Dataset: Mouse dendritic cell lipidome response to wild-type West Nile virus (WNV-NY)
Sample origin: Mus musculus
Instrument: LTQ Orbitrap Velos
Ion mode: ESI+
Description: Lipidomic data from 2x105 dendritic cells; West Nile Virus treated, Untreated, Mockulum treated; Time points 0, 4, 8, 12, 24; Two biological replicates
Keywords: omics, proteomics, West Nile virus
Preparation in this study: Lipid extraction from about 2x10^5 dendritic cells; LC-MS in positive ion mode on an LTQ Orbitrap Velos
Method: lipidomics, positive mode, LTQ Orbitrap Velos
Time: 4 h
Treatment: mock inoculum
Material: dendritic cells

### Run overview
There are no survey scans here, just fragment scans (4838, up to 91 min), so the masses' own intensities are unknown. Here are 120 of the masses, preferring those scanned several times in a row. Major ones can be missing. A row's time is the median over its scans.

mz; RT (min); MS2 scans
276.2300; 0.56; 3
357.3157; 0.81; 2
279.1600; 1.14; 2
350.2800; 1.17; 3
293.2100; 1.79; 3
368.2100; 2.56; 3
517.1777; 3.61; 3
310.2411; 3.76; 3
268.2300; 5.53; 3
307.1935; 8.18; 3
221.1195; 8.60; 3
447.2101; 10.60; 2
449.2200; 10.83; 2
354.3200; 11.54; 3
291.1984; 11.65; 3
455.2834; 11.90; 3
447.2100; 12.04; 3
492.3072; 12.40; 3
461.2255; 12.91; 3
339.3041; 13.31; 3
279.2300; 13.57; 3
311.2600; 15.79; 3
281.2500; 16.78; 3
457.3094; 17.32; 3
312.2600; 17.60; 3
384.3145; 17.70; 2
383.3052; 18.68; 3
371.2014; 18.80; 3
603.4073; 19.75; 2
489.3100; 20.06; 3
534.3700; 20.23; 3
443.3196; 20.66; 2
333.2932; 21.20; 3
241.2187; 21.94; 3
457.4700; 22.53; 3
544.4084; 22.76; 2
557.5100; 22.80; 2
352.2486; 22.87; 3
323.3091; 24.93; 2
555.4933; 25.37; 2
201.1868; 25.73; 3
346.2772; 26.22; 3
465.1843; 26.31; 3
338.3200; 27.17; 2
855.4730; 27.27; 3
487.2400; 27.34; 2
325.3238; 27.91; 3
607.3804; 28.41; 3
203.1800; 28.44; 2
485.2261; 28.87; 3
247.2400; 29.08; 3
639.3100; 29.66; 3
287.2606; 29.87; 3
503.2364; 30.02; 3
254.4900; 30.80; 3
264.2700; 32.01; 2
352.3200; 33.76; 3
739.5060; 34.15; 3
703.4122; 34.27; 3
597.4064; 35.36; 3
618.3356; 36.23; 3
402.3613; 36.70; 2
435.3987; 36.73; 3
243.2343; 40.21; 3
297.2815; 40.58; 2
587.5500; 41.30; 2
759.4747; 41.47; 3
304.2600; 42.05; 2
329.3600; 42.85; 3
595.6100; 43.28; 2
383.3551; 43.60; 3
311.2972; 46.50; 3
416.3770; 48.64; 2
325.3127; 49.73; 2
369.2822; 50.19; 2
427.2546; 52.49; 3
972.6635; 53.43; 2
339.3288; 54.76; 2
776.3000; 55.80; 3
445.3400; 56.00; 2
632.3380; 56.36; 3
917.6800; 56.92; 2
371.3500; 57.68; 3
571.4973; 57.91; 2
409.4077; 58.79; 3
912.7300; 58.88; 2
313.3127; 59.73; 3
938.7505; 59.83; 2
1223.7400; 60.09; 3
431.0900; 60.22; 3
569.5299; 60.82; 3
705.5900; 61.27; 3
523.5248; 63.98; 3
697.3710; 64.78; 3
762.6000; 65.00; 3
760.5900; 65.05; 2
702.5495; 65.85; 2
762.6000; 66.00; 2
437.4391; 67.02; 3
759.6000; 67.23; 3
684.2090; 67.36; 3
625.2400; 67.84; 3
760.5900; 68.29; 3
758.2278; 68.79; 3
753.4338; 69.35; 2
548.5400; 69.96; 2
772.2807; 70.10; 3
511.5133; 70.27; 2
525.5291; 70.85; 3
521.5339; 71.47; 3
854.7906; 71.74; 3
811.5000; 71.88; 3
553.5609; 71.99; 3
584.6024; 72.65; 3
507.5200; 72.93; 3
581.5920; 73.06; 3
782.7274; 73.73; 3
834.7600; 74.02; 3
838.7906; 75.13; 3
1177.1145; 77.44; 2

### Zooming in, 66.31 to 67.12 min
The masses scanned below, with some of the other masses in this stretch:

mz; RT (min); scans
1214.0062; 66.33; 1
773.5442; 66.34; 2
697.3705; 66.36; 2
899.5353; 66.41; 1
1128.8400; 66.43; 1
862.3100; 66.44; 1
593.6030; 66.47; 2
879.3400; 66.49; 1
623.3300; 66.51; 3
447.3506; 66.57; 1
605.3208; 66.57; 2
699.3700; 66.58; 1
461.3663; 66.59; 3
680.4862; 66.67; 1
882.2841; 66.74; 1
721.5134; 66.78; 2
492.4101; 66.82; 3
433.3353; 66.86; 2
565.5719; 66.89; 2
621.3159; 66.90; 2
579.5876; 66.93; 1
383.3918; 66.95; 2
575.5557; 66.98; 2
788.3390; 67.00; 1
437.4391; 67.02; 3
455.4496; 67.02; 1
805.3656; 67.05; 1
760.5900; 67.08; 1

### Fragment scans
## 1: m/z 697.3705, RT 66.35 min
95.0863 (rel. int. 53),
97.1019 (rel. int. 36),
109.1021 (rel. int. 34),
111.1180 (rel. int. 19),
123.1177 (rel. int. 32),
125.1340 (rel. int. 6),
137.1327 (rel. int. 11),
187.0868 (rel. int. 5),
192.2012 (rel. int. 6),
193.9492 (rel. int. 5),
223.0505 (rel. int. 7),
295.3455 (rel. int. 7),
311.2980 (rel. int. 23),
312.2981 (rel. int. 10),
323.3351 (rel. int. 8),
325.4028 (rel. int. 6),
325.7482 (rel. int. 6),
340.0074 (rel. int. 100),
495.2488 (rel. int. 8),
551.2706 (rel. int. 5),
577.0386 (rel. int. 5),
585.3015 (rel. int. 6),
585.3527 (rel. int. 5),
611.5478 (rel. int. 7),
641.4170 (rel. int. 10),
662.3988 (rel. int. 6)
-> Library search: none. No formula scored well. Small ions: 125.1340 C9H17+, 123.1177 C9H15+, 111.1180 C8H15+, 109.1021 C8H13+, 97.1019 C7H13+, 95.0863 C7H11+.

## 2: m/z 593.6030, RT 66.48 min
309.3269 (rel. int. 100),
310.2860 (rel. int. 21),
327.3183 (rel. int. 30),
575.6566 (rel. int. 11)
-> Ion formula probably C38H77N2O2+.

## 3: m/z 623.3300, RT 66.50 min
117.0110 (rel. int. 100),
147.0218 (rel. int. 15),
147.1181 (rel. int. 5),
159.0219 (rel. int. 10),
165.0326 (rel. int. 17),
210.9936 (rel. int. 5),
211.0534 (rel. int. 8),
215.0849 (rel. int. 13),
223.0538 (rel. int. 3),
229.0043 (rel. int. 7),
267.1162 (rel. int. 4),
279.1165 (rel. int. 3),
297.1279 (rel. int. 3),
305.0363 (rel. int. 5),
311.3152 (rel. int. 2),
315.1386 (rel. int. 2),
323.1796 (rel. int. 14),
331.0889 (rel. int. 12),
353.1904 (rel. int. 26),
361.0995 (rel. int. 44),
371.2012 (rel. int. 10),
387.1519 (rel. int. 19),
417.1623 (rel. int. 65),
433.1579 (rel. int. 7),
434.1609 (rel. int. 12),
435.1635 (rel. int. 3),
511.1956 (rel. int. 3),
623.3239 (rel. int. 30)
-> Ion formula probably C33H53O7P2+. Another ion of the same compound would help confirm this.
Fragment ions:
m/z 147.0218 C5H8O3P+
m/z 147.1181 C11H15+
m/z 159.0219 C6H8O3P+
m/z 165.0326 C5H10O4P+
m/z 210.9936 C5H9O5P2+
m/z 211.0534 C10H12O3P+
m/z 215.0849 C10H16O3P+
m/z 229.0043 C5H11O6P2+
m/z 305.0363 C11H15O6P2+
m/z 323.1796 C18H28O3P+
m/z 331.0889 C14H21O5P2+
m/z 353.1904 C19H30O4P+
m/z 361.0995 C15H23O6P2+
m/z 387.1519 C18H29O5P2+
m/z 417.1623 C19H31O6P2+
m/z 433.1579 C19H31O7P2+
m/z 623.3239 precursor

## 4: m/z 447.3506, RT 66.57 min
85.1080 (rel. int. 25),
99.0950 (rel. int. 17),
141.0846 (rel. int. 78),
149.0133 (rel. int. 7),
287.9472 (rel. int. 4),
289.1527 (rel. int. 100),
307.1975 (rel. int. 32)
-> Ion formula probably C28H47O4+. Some main peaks are unassigned, so the spectrum may be mixed.

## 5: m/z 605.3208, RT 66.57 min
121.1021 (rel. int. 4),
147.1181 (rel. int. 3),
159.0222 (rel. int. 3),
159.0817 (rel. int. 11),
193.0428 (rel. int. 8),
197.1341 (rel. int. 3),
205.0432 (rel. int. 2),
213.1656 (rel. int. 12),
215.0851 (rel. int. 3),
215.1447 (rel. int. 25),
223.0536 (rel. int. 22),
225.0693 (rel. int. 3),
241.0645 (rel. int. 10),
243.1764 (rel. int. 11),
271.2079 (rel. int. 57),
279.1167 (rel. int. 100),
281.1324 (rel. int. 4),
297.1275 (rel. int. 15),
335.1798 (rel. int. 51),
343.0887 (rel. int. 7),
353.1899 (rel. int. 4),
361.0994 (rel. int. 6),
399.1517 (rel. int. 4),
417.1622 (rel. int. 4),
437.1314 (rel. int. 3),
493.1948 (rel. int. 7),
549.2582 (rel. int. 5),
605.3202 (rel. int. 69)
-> Neutral formula C33H50O6P2 ([M+H]+); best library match Bis (2,4-di-tert-butylphenyl) pentaerythritol diphosphite, SMILES CC(C)(C)c1ccc(OP2OCC3(CO2)COP(Oc2ccc(C(C)(C)C)cc2C(C)(C)C)OC3)c(C(C)(C)C)c1.
Fragment ions:
m/z 159.0817 C11H11O+
m/z 213.1656 C16H21+
m/z 215.1447 C15H19O+
m/z 223.0536 C11H12O3P+
m/z 243.1764 C17H23O+
m/z 271.2079 C19H27O+
m/z 279.1167 C15H20O3P+
m/z 335.1798 C19H28O3P+
m/z 605.3202 precursor

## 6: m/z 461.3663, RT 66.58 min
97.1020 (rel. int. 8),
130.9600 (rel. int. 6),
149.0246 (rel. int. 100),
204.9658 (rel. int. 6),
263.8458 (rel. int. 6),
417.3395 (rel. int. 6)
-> Ion formula probably C29H49O4+. Likely class: Benzene and substituted derivatives.
Candidates for C29H48O4 [M+H]+, with the chance of each:
20% 1-O-decyl 2-O-undecyl benzene-1,2-dicarboxylate, CCCCCCCCCCCOC(=O)c1ccccc1C(=O)OCCCCCCCCCC
6% 1-O-decyl 2-O-(9-methyldecyl) benzene-1,2-dicarboxylate, CCCCCCCCCCOC(=O)c1ccccc1C(=O)OCCCCCCCCC(C)C
5% 1-O-hexadecyl 2-O-(3-methylbutyl) benzene-1,2-dicarboxylate, CCCCCCCCCCCCCCCCOC(=O)c1ccccc1C(=O)OCCC(C)C
4% CCCCCCCCCCCCCCOC(=O)c1ccccc1C(=O)OC(C)CCC(C)C
4% 2-O-(8-methylnonyl) 1-O-undecyl benzene-1,2-dicarboxylate, CCCCCCCCCCCOC(=O)c1ccccc1C(=O)OCCCCCCCC(C)C
61% something else
Fragment ions:
m/z 97.1020 C7H13+
m/z 149.0246 C8H5O3+
m/z 417.3395 C27H45O3+ (C2H4O lost)

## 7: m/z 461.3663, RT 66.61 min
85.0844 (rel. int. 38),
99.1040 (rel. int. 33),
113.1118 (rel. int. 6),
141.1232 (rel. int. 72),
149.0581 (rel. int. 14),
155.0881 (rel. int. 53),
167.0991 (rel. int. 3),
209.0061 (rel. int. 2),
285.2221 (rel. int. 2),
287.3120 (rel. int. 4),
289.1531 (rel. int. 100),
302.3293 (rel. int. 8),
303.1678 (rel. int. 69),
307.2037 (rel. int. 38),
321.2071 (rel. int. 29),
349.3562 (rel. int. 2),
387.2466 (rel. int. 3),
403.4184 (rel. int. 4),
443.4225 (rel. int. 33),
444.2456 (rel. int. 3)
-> Ion formula probably C29H49O4+. A better scan would help confirm this. Some main peaks are unassigned, so the spectrum may be mixed.

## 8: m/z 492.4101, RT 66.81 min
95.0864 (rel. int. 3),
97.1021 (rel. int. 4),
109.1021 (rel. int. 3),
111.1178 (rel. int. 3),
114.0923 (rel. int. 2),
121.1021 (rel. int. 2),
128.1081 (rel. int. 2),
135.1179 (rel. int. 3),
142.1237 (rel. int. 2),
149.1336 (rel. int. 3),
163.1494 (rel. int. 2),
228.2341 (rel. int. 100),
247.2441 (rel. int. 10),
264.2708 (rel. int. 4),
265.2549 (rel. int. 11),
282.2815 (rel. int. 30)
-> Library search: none. Ranked ion formulas (unconfirmed): C30H54NO4+, score 0.73. If C30H54NO4+: fragments: 282.2815 C18H36NO+, 265.2549 C18H33O+, 247.2441 C18H31+, 228.2341 C14H30NO+.

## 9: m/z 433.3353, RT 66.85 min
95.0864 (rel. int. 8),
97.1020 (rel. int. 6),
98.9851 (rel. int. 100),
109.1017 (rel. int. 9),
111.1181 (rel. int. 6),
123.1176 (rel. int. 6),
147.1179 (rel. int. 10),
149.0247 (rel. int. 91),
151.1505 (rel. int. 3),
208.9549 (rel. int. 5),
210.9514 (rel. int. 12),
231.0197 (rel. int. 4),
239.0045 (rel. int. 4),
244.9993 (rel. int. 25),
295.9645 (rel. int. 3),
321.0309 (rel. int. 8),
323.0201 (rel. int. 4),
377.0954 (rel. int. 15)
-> Ion formula probably C27H45O4+.

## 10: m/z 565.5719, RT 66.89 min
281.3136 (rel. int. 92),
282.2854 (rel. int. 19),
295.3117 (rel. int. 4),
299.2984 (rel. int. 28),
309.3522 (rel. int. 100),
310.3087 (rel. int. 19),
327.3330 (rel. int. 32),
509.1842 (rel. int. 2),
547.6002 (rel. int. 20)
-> Composition C36H73N2O2+; not identified further. A better scan would help confirm this. Some main peaks are unassigned, so the spectrum may be mixed.

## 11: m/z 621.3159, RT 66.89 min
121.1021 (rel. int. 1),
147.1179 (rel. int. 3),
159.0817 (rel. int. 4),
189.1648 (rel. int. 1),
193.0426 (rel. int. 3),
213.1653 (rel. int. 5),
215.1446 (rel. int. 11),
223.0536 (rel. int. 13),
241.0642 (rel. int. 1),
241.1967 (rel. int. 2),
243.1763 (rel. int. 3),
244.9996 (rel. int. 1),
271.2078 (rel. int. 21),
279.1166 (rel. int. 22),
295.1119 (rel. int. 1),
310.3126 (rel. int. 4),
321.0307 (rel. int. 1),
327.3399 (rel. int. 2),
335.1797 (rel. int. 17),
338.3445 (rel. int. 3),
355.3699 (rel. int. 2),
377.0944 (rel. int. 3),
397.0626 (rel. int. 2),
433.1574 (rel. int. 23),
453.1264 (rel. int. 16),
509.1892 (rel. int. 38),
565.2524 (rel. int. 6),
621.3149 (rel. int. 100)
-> Ion C33H51O7P2+, likely [M+H]+ of C33H50O7P2; structure open. Likely class: Benzene and substituted derivatives.
Fragment ions:
m/z 147.1179 C11H15+
m/z 159.0817 C11H11O+
m/z 213.1653 C16H21+
m/z 215.1446 C15H19O+
m/z 223.0536 C11H12O3P+
m/z 241.1967 C18H25+
m/z 243.1763 C17H23O+
m/z 271.2078 C19H27O+
m/z 279.1166 C15H20O3P+
m/z 335.1797 C19H28O3P+
m/z 377.0944 C15H23O7P2+
m/z 397.0626 C17H19O7P2+
m/z 433.1574 C19H31O7P2+
m/z 453.1264 C21H27O7P2+
m/z 509.1892 C25H35O7P2+
m/z 565.2524 C29H43O7P2+ (C4H8 lost)
m/z 621.3149 precursor

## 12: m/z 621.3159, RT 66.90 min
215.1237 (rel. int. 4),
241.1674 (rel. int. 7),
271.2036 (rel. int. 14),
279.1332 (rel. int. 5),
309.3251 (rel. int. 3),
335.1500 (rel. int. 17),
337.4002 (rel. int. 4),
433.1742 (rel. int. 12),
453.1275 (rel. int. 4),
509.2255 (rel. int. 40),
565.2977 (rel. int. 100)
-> Composition C33H51O7P2+; not identified further. A better scan would help confirm this.

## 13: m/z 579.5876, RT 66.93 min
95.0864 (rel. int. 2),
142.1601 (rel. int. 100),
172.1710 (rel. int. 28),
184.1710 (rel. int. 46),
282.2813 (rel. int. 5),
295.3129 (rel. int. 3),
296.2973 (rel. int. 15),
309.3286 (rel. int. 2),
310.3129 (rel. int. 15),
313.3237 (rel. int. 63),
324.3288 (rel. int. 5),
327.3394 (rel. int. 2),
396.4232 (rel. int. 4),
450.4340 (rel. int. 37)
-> Ion C37H75N2O2+, likely [M+H]+ of C37H74N2O2; structure open. Likely class: Fatty Acyls.
Fragment ions:
m/z 142.1601 C9H20N+
m/z 172.1710 C10H22NO+
m/z 184.1710 C11H22NO+
m/z 282.2813 C18H36NO+
m/z 296.2973 C19H38NO+
m/z 310.3129 C20H40NO+
m/z 313.3237 C19H41N2O+
m/z 324.3288 C21H42NO+
m/z 396.4232 C26H54NO+
m/z 450.4340 C29H56NO2+

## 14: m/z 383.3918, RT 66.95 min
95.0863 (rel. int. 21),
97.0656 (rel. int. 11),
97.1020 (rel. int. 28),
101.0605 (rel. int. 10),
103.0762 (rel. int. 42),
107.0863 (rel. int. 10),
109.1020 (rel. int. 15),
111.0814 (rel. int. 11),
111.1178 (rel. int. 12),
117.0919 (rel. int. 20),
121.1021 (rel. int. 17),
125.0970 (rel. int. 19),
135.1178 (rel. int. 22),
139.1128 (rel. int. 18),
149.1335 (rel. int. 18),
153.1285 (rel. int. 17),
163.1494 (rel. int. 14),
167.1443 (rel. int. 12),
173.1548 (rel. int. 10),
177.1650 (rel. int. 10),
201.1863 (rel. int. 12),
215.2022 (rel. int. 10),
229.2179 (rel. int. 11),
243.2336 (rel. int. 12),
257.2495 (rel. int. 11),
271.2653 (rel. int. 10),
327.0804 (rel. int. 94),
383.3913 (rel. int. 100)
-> Ion C25H51O2+, likely [M+H]+ of C25H50O2; structure open.
Candidates for C25H50O2 [M+H]+, with the chance of each:
38% Methyl tetracosanoate, CCCCCCCCCCCCCCCCCCCCCCCC(=O)OC
62% something else
Fragment ions:
m/z 95.0863 C7H11+
m/z 97.0656 C6H9O+
m/z 97.1020 C7H13+
m/z 101.0605 C5H9O2+
m/z 103.0762 C5H11O2+
m/z 107.0863 C8H11+
m/z 109.1020 C8H13+
m/z 111.0814 C7H11O+
m/z 111.1178 C8H15+
m/z 117.0919 C6H13O2+
m/z 121.1021 C9H13+
m/z 125.0970 C8H13O+
m/z 135.1178 C10H15+
m/z 139.1128 C9H15O+
m/z 149.1335 C11H17+
m/z 153.1285 C10H17O+
m/z 163.1494 C12H19+
m/z 167.1443 C11H19O+
m/z 173.1548 C10H21O2+
m/z 177.1650 C13H21+
m/z 201.1863 C12H25O2+
m/z 215.2022 C13H27O2+
m/z 229.2179 C14H29O2+
m/z 243.2336 C15H31O2+
m/z 257.2495 C16H33O2+
m/z 271.2653 C17H35O2+
m/z 383.3913 precursor

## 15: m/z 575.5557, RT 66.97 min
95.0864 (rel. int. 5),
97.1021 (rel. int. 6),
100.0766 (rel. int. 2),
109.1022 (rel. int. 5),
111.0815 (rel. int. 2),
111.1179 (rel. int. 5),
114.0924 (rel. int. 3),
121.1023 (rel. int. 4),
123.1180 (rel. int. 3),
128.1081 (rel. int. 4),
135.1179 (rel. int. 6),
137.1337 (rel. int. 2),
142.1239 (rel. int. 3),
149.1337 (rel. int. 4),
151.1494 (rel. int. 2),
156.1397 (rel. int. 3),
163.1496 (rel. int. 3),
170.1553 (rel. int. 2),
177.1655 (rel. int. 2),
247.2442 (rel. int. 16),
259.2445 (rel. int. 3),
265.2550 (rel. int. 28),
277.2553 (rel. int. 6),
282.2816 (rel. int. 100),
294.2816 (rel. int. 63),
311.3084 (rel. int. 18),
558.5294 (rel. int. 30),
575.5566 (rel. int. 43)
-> Composition C37H71N2O2+; not identified further.
Fragment ions:
m/z 95.0864 C7H11+
m/z 97.1021 C7H13+
m/z 109.1022 C8H13+
m/z 111.1179 C8H15+
m/z 121.1023 C9H13+
m/z 135.1179 C10H15+
m/z 149.1337 C11H17+
m/z 247.2442 C18H31+
m/z 265.2550 C18H33O+
m/z 277.2553 C19H33O+
m/z 282.2816 C18H36NO+
m/z 294.2816 C19H36NO+
m/z 311.3084 C19H39N2O+
m/z 558.5294 C37H68NO2+ (NH3 lost)
m/z 575.5566 precursor

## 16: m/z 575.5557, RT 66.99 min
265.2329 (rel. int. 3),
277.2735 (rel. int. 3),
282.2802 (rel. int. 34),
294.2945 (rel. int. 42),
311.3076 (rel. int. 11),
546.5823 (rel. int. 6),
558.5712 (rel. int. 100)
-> Composition C37H71N2O2+; not identified further. A better scan would help confirm this.

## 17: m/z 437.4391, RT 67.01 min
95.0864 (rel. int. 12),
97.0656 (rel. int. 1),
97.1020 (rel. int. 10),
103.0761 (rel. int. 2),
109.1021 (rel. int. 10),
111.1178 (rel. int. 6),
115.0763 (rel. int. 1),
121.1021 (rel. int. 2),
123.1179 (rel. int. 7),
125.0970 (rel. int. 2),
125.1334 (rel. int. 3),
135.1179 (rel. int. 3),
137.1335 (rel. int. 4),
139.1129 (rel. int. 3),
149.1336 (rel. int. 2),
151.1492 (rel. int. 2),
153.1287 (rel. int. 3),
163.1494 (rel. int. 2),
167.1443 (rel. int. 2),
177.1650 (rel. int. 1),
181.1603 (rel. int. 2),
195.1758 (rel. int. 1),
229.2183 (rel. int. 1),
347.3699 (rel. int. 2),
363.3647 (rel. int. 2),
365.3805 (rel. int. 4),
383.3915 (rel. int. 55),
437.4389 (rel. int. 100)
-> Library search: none. Ranked ion formulas (unconfirmed): C29H57O2+, score 0.89. If C29H57O2+: peaks explained: 383.3915 C25H51O2+, 365.3805 C25H49O+, 153.1287 C10H17O+, 149.1336 C11H17+, 139.1129 C9H15O+, 137.1335 C10H17+, 135.1179 C10H15+, 125.1334 C9H17+, 123.1179 C9H15+, 111.1178 C8H15+, 109.1021 C8H13+, 97.1020 C7H13+, 95.0864 C7H11+.

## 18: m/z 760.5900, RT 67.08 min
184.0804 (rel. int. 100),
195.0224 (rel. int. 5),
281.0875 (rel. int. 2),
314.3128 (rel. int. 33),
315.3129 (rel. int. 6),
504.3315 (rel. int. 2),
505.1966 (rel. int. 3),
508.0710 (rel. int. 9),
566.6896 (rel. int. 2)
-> Composition C42H83NO8P+; not identified further.

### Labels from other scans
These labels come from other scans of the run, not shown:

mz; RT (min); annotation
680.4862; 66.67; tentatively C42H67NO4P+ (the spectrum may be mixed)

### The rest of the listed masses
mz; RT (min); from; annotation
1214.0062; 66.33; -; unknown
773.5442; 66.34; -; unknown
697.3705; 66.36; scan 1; unknown
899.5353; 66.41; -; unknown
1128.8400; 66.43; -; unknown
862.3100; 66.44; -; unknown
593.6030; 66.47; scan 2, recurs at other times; tentatively C38H77N2O2+ (perhaps background, or a peak's tail)
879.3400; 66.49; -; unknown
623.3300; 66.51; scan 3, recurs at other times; tentatively C33H53O7P2+ (perhaps background, or a peak's tail)
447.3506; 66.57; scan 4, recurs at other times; tentatively C28H47O4+ (the spectrum may be mixed) (perhaps background, or a peak's tail)
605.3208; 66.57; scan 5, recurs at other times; putatively Bis (2,4-di-tert-butylphenyl) pentaerythritol diphosphite, C33H50O6P2 [M+H]+, usually a lab contaminant (perhaps background, or a peak's tail)
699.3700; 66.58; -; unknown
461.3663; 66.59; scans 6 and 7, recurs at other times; tentatively C29H49O4+ (perhaps background, or a peak's tail)
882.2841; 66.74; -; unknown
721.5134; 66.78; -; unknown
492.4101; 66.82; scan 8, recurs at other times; unknown (perhaps background, or a peak's tail)
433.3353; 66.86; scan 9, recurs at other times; tentatively C27H45O4+ (perhaps background, or a peak's tail)
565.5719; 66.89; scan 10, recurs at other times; probably C36H73N2O2+ (the spectrum may be mixed) (perhaps background, or a peak's tail)
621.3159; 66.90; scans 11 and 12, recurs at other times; probably C33H50O7P2 [M+H]+ (perhaps background, or a peak's tail)
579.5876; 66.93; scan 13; probably C37H74N2O2 [M+H]+
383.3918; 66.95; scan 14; probably C25H50O2 [M+H]+
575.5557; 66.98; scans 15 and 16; C37H71N2O2+
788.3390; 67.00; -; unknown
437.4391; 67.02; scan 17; unknown
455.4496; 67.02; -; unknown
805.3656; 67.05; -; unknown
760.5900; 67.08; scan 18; probably C42H83NO8P+